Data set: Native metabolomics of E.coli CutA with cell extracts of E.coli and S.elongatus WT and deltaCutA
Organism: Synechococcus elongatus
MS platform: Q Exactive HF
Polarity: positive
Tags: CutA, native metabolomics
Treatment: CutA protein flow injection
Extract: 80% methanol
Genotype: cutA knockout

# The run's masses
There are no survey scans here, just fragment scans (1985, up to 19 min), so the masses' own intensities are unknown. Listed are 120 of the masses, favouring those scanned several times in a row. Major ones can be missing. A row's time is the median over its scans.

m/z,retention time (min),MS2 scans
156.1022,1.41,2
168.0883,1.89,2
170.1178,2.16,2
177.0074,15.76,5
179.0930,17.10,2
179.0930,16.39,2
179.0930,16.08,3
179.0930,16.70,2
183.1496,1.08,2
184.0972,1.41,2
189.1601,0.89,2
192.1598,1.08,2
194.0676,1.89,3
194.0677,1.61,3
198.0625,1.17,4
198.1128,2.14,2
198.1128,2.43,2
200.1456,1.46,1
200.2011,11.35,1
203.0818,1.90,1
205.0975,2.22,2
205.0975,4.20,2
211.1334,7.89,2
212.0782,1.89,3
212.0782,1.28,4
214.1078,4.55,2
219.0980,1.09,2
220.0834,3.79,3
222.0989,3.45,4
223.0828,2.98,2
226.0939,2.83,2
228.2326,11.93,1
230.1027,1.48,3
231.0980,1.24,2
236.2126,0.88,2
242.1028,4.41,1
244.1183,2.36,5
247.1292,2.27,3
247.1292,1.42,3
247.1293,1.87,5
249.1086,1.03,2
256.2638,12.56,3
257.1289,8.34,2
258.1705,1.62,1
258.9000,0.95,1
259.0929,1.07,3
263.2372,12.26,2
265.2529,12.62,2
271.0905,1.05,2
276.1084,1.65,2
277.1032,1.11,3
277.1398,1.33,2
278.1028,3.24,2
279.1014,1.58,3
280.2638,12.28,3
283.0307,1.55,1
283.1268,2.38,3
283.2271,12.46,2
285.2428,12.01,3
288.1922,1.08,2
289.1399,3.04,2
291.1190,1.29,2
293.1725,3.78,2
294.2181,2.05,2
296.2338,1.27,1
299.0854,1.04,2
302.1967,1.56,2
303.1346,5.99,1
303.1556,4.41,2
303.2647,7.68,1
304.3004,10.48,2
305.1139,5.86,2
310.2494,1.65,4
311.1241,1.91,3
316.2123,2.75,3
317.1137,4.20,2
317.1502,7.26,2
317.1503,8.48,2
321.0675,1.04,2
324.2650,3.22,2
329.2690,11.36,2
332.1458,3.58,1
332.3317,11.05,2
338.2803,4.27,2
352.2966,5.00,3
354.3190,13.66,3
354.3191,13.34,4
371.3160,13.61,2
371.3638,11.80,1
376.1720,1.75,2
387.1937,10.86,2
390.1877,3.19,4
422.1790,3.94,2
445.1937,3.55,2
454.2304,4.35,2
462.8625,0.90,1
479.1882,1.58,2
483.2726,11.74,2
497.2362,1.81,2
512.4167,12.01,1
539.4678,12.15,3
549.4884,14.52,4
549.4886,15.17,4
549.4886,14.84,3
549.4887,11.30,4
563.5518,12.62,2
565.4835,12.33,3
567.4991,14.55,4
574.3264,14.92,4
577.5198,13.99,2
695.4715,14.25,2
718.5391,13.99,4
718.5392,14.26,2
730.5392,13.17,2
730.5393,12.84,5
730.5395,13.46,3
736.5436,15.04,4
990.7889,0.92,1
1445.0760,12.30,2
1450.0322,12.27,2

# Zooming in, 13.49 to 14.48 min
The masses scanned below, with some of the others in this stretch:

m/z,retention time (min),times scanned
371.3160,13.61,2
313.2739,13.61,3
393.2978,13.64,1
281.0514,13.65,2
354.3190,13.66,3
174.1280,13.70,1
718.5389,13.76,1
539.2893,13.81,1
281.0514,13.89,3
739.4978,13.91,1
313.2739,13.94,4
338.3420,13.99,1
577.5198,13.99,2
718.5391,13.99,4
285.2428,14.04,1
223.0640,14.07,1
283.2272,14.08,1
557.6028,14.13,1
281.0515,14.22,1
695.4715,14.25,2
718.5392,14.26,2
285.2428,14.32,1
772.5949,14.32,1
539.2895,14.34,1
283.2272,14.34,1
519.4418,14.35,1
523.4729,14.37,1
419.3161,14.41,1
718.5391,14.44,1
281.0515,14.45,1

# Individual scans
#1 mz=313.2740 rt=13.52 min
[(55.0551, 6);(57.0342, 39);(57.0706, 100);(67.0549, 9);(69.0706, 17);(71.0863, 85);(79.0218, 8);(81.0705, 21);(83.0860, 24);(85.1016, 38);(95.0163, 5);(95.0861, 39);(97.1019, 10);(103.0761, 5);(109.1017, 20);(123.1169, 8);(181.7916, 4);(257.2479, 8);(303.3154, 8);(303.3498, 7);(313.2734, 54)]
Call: Probably MG 16:0, C19H38O4, as [M+H-H2O]+.
Fragment ions:
313.2734 = precursor
257.2479 = C16H33O2+ (C3H4O lost)
123.1169 = C9H15+
109.1017 = C8H13+
103.0761 = C5H11O2+
97.1019 = C7H13+
95.0861 = C7H11+
85.1016 = C6H13+
83.0860 = C6H11+
81.0705 = C6H9+
71.0863 = C5H11+
69.0706 = C5H9+
67.0549 = C5H7+
57.0706 = C4H9+
57.0342 = C3H5O+
55.0551 = C4H7+

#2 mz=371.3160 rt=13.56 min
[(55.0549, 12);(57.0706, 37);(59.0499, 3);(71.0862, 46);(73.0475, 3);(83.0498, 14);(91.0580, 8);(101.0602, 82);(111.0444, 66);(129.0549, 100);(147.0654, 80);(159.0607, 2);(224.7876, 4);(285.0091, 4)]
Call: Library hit: Di(2-ethylhexyl) adipate; C22H42O4; [M+H]+; CCCCC(CC)COC(=O)CCCCC(=O)OCC(CC)CCCC.
Fragment ions:
147.0654 = C6H11O4+
129.0549 = C6H9O3+
111.0444 = C6H7O2+
101.0602 = C5H9O2+
83.0498 = C5H7O+
71.0862 = C5H11+
57.0706 = C4H9+
55.0549 = C4H7+

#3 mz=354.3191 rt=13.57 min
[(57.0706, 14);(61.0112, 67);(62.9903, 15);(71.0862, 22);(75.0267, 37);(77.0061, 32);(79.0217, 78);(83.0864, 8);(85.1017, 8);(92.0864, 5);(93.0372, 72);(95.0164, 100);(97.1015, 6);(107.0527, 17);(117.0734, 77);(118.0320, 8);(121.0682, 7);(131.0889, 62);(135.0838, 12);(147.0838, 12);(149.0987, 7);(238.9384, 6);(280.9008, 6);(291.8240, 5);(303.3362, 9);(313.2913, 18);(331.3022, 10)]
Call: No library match. No formula scored well. By mass alone: 97.1015 C7H13+, 85.1017 C6H13+, 71.0862 C5H11+.

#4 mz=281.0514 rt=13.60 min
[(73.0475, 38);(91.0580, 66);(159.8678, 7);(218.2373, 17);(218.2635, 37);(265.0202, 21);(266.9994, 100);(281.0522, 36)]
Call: Likely siloxane background ion.

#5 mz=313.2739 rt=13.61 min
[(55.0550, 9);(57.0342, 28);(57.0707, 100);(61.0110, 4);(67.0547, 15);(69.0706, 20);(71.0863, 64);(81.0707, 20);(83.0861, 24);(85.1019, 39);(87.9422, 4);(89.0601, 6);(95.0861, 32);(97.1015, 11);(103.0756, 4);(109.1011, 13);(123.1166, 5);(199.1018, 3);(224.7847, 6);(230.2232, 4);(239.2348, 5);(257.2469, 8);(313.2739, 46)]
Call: Probably MG 16:0, C19H38O4, as [M+H-H2O]+.
Fragment ions:
313.2739 = precursor
123.1166 = C9H15+
109.1011 = C8H13+
97.1015 = C7H13+
95.0861 = C7H11+
85.1019 = C6H13+
83.0861 = C6H11+
81.0707 = C6H9+
71.0863 = C5H11+
69.0706 = C5H9+
67.0547 = C5H7+
57.0707 = C4H9+
57.0342 = C3H5O+
55.0550 = C4H7+

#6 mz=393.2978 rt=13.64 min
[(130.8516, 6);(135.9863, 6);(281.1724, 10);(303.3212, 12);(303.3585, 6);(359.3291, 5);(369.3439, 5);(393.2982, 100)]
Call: Comes out with scan 2, and the two masses fit one molecule, C22H42O4, as [M+H]+ there and [M+Na]+ here. That would make the ion C22H42NaO4+.

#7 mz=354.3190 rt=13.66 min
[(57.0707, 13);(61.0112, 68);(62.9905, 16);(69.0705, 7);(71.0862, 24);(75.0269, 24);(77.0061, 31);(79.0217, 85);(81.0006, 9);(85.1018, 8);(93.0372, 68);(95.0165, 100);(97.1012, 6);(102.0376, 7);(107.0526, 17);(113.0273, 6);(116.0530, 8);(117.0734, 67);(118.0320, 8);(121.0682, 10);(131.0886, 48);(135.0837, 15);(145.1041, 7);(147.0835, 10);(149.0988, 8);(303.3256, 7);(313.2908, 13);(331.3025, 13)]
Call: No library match. No formula scored well. By mass alone: 97.1012 C7H13+, 85.1018 C6H13+, 71.0862 C5H11+, 69.0705 C5H9+.

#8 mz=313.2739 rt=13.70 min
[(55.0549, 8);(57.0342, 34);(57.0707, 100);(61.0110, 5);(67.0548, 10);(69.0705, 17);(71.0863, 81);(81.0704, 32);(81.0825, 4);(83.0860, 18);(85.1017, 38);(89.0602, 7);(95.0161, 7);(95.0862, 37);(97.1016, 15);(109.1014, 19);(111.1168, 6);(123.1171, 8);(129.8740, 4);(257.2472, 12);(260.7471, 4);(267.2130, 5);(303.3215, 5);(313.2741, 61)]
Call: Probably MG 16:0, C19H38O4, as [M+H-H2O]+.
Fragment ions:
313.2741 = precursor
123.1171 = C9H15+
111.1168 = C8H15+
109.1014 = C8H13+
97.1016 = C7H13+
95.0862 = C7H11+
85.1017 = C6H13+
83.0860 = C6H11+
81.0704 = C6H9+
71.0863 = C5H11+
69.0705 = C5H9+
67.0548 = C5H7+
57.0707 = C4H9+
57.0342 = C3H5O+
55.0549 = C4H7+

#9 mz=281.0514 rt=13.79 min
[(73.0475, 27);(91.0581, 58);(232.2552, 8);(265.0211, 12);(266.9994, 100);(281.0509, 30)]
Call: Likely siloxane background ion.

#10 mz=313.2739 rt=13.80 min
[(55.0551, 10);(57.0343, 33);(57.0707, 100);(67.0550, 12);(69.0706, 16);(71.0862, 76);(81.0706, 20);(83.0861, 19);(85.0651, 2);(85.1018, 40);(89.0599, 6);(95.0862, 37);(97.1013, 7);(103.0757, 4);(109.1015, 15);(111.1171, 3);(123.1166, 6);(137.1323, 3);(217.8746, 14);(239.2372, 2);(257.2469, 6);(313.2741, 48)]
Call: Probably MG 16:0, C19H38O4, as [M+H-H2O]+.
Fragment ions:
313.2741 = precursor
123.1166 = C9H15+
109.1015 = C8H13+
97.1013 = C7H13+
95.0862 = C7H11+
85.1018 = C6H13+
83.0861 = C6H11+
81.0706 = C6H9+
71.0862 = C5H11+
69.0706 = C5H9+
67.0550 = C5H7+
57.0707 = C4H9+
57.0343 = C3H5O+
55.0551 = C4H7+

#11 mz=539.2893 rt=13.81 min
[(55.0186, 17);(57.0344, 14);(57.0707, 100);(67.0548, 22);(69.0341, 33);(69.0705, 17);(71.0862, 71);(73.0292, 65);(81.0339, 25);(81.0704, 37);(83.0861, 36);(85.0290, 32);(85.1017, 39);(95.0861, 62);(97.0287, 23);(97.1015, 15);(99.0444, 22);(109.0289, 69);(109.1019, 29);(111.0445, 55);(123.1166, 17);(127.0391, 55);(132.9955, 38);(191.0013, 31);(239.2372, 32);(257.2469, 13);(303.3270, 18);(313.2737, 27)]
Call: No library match. No formula scored well. By mass alone: 127.0391 C6H7O3+, 111.0445 C6H7O2+, 109.1019 C8H13+, 109.0289 C6H5O2+, 99.0444 C5H7O2+, 97.1015 C7H13+, 97.0287 C5H5O2+, 95.0861 C7H11+, 85.1017 C6H13+, 85.0290 C4H5O2+, 83.0861 C6H11+, 81.0704 C6H9+, 81.0339 C5H5O+, 71.0862 C5H11+, 69.0705 C5H9+, 69.0341 C4H5O+, 67.0548 C5H7+.

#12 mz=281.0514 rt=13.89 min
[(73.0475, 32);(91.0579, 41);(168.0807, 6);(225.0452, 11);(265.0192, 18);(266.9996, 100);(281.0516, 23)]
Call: Likely siloxane background ion.

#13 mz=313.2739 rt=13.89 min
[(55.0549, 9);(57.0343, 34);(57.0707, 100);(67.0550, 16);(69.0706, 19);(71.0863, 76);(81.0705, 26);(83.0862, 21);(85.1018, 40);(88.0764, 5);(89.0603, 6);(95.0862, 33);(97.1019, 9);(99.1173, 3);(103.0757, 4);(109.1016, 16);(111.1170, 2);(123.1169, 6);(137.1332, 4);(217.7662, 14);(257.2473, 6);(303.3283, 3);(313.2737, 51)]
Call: Probably MG 16:0, C19H38O4, as [M+H-H2O]+.
Fragment ions:
313.2737 = precursor
123.1169 = C9H15+
109.1016 = C8H13+
97.1019 = C7H13+
95.0862 = C7H11+
85.1018 = C6H13+
83.0862 = C6H11+
81.0705 = C6H9+
71.0863 = C5H11+
69.0706 = C5H9+
67.0550 = C5H7+
57.0707 = C4H9+
57.0343 = C3H5O+
55.0549 = C4H7+

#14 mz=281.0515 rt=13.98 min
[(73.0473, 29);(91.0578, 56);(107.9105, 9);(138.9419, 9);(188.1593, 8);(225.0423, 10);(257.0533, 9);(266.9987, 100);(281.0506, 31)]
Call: Likely siloxane background ion.

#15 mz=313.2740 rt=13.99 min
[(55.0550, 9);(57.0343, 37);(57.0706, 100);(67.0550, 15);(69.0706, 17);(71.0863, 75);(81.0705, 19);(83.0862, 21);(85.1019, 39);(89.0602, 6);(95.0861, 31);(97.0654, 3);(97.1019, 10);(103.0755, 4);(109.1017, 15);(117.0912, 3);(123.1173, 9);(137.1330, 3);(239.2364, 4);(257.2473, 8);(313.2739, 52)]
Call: Probably MG 16:0, C19H38O4, as [M+H-H2O]+.
Fragment ions:
313.2739 = precursor
123.1173 = C9H15+
109.1017 = C8H13+
97.1019 = C7H13+
95.0861 = C7H11+
85.1019 = C6H13+
83.0862 = C6H11+
81.0705 = C6H9+
71.0863 = C5H11+
69.0706 = C5H9+
67.0550 = C5H7+
57.0706 = C4H9+
57.0343 = C3H5O+
55.0550 = C4H7+

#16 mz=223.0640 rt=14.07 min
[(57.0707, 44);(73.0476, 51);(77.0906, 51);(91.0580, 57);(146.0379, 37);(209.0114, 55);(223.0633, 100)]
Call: Likely metal adduct ion.

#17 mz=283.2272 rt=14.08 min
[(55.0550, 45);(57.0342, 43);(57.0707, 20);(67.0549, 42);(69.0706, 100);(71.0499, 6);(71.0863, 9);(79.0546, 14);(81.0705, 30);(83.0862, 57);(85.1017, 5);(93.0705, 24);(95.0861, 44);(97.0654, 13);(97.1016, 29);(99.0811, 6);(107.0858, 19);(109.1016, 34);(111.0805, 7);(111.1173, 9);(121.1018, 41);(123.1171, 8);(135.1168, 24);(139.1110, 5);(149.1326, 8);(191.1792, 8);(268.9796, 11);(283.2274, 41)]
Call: C17H31O3+; most likely C17H32O4 as [M+H-H2O]+. No structure assigned.
Fragment ions:
283.2274 = precursor
191.1792 = C14H23+ (C3H8O3 lost)
149.1326 = C11H17+
135.1168 = C10H15+
123.1171 = C9H15+
121.1018 = C9H13+
111.1173 = C8H15+
111.0805 = C7H11O+
109.1016 = C8H13+
107.0858 = C8H11+
99.0811 = C6H11O+
97.1016 = C7H13+
97.0654 = C6H9O+
95.0861 = C7H11+
93.0705 = C7H9+
85.1017 = C6H13+
83.0862 = C6H11+
81.0705 = C6H9+
79.0546 = C6H7+
71.0863 = C5H11+
71.0499 = C4H7O+
69.0706 = C5H9+
67.0549 = C5H7+
57.0707 = C4H9+
57.0342 = C3H5O+
55.0550 = C4H7+

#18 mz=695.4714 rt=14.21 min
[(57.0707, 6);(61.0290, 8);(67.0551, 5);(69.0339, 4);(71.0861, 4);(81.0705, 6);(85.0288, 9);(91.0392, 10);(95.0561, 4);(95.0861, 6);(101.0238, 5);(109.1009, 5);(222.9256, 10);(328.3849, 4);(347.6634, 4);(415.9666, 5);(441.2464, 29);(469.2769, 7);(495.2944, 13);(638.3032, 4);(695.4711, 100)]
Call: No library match. No formula scored well. By mass alone: 101.0238 C4H5O3+, 95.0861 C7H11+, 91.0392 C3H7O3+, 85.0288 C4H5O2+, 81.0705 C6H9+, 71.0861 C5H11+, 69.0339 C4H5O+, 61.0290 C2H5O2+.

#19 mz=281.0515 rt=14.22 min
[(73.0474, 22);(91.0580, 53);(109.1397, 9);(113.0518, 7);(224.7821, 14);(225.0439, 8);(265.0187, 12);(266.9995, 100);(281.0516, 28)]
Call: Likely siloxane background ion.

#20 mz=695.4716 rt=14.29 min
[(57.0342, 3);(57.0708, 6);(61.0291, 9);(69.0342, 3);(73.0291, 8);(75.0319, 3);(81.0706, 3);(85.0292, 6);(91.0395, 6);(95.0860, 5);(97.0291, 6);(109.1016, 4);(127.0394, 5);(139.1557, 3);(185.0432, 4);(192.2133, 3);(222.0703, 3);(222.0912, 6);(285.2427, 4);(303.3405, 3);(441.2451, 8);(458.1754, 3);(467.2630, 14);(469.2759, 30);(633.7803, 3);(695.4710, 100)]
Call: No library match. No formula scored well. By mass alone: 127.0394 C6H7O3+, 109.1016 C8H13+, 97.0291 C5H5O2+, 95.0860 C7H11+, 91.0395 C3H7O3+, 81.0706 C6H9+, 73.0291 C3H5O2+, 69.0342 C4H5O+, 61.0291 C2H5O2+.

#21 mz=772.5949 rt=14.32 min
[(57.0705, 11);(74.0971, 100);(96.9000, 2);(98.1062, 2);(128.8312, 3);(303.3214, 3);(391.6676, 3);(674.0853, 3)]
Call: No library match. No formula scored well. By mass alone: 74.0971 C4H12N+, 57.0705 C4H9+.

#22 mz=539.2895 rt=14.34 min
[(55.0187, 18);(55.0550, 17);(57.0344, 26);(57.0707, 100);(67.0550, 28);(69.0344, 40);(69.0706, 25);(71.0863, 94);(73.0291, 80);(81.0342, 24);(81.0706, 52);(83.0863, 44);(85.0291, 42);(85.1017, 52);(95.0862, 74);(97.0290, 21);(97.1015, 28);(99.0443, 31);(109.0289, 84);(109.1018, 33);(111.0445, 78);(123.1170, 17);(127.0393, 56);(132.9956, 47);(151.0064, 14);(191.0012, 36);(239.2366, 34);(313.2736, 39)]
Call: Ion formula probably C25H47O10S+. This ion alone may not settle the call.
Fragment ions:
191.0012 = C6H7O5S+
151.0064 = C4H7O4S+
132.9956 = C4H5O3S+
127.0393 = C6H7O3+
123.1170 = C9H15+
111.0445 = C6H7O2+
109.1018 = C8H13+
109.0289 = C6H5O2+
99.0443 = C5H7O2+
97.1015 = C7H13+
97.0290 = C5H5O2+
95.0862 = C7H11+
85.1017 = C6H13+
85.0291 = C4H5O2+
83.0863 = C6H11+
81.0706 = C6H9+
81.0342 = C5H5O+
73.0291 = C3H5O2+
71.0863 = C5H11+
69.0706 = C5H9+
69.0344 = C4H5O+
67.0550 = C5H7+
57.0707 = C4H9+
57.0344 = C3H5O+
55.0550 = C4H7+
55.0187 = C3H3O+

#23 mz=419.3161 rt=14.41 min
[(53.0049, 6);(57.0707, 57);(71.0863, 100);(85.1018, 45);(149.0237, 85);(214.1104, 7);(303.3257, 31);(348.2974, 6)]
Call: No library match. No formula scored well. By mass alone: 85.1018 C6H13+, 71.0863 C5H11+.

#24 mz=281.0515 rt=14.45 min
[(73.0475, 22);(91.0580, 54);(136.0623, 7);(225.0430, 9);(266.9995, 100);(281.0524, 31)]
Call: Likely siloxane background ion.

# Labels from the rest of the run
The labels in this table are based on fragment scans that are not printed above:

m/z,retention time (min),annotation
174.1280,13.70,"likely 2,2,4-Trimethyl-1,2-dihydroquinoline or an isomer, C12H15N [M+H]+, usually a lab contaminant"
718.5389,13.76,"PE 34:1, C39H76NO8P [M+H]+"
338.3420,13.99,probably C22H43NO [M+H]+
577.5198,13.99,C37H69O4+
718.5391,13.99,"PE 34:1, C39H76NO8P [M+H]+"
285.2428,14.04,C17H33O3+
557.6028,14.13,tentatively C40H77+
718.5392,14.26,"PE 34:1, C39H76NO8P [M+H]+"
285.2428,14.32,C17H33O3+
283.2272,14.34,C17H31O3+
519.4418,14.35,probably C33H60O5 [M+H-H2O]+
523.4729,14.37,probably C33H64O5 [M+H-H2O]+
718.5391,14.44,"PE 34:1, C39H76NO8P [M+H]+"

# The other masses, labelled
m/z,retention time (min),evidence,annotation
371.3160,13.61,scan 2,"putatively Di(2-ethylhexyl) adipate, C22H42O4 [M+H]+, usually a lab contaminant"
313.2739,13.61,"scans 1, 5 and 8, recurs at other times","likely MG 16:0, C19H38O4 [M+H-H2O]+ (perhaps background, or a peak's tail)"
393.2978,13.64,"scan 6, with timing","probably [M+Na]+ of the molecule that gives 371.3160 (putatively Di(2-ethylhexyl) adipate), usually a lab contaminant"
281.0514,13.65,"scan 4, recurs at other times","probably a siloxane background ion (perhaps background, or a peak's tail)"
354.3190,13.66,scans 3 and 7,unknown
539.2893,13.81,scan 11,unknown
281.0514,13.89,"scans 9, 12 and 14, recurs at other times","probably a siloxane background ion (perhaps background, or a peak's tail)"
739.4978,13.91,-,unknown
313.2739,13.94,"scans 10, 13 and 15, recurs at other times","likely MG 16:0, C19H38O4 [M+H-H2O]+ (perhaps background, or a peak's tail)"
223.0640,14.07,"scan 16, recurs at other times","probably a metal adduct ion (perhaps background, or a peak's tail)"
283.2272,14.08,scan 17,probably C17H32O4 [M+H-H2O]+
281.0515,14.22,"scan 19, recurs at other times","probably a siloxane background ion (perhaps background, or a peak's tail)"
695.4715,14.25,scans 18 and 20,unknown
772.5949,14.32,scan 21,unknown
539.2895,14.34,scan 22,tentatively C25H47O10S+
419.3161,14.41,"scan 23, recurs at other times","unknown (perhaps background, or a peak's tail)"
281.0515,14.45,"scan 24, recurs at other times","probably a siloxane background ion (perhaps background, or a peak's tail)"

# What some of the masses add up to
- At 13.61 min, 2 masses probably come from one molecule, putatively Di(2-ethylhexyl) adipate (C22H42O4), usually a lab contaminant: 371.3160 [M+H]+ and 393.2978 [M+Na]+.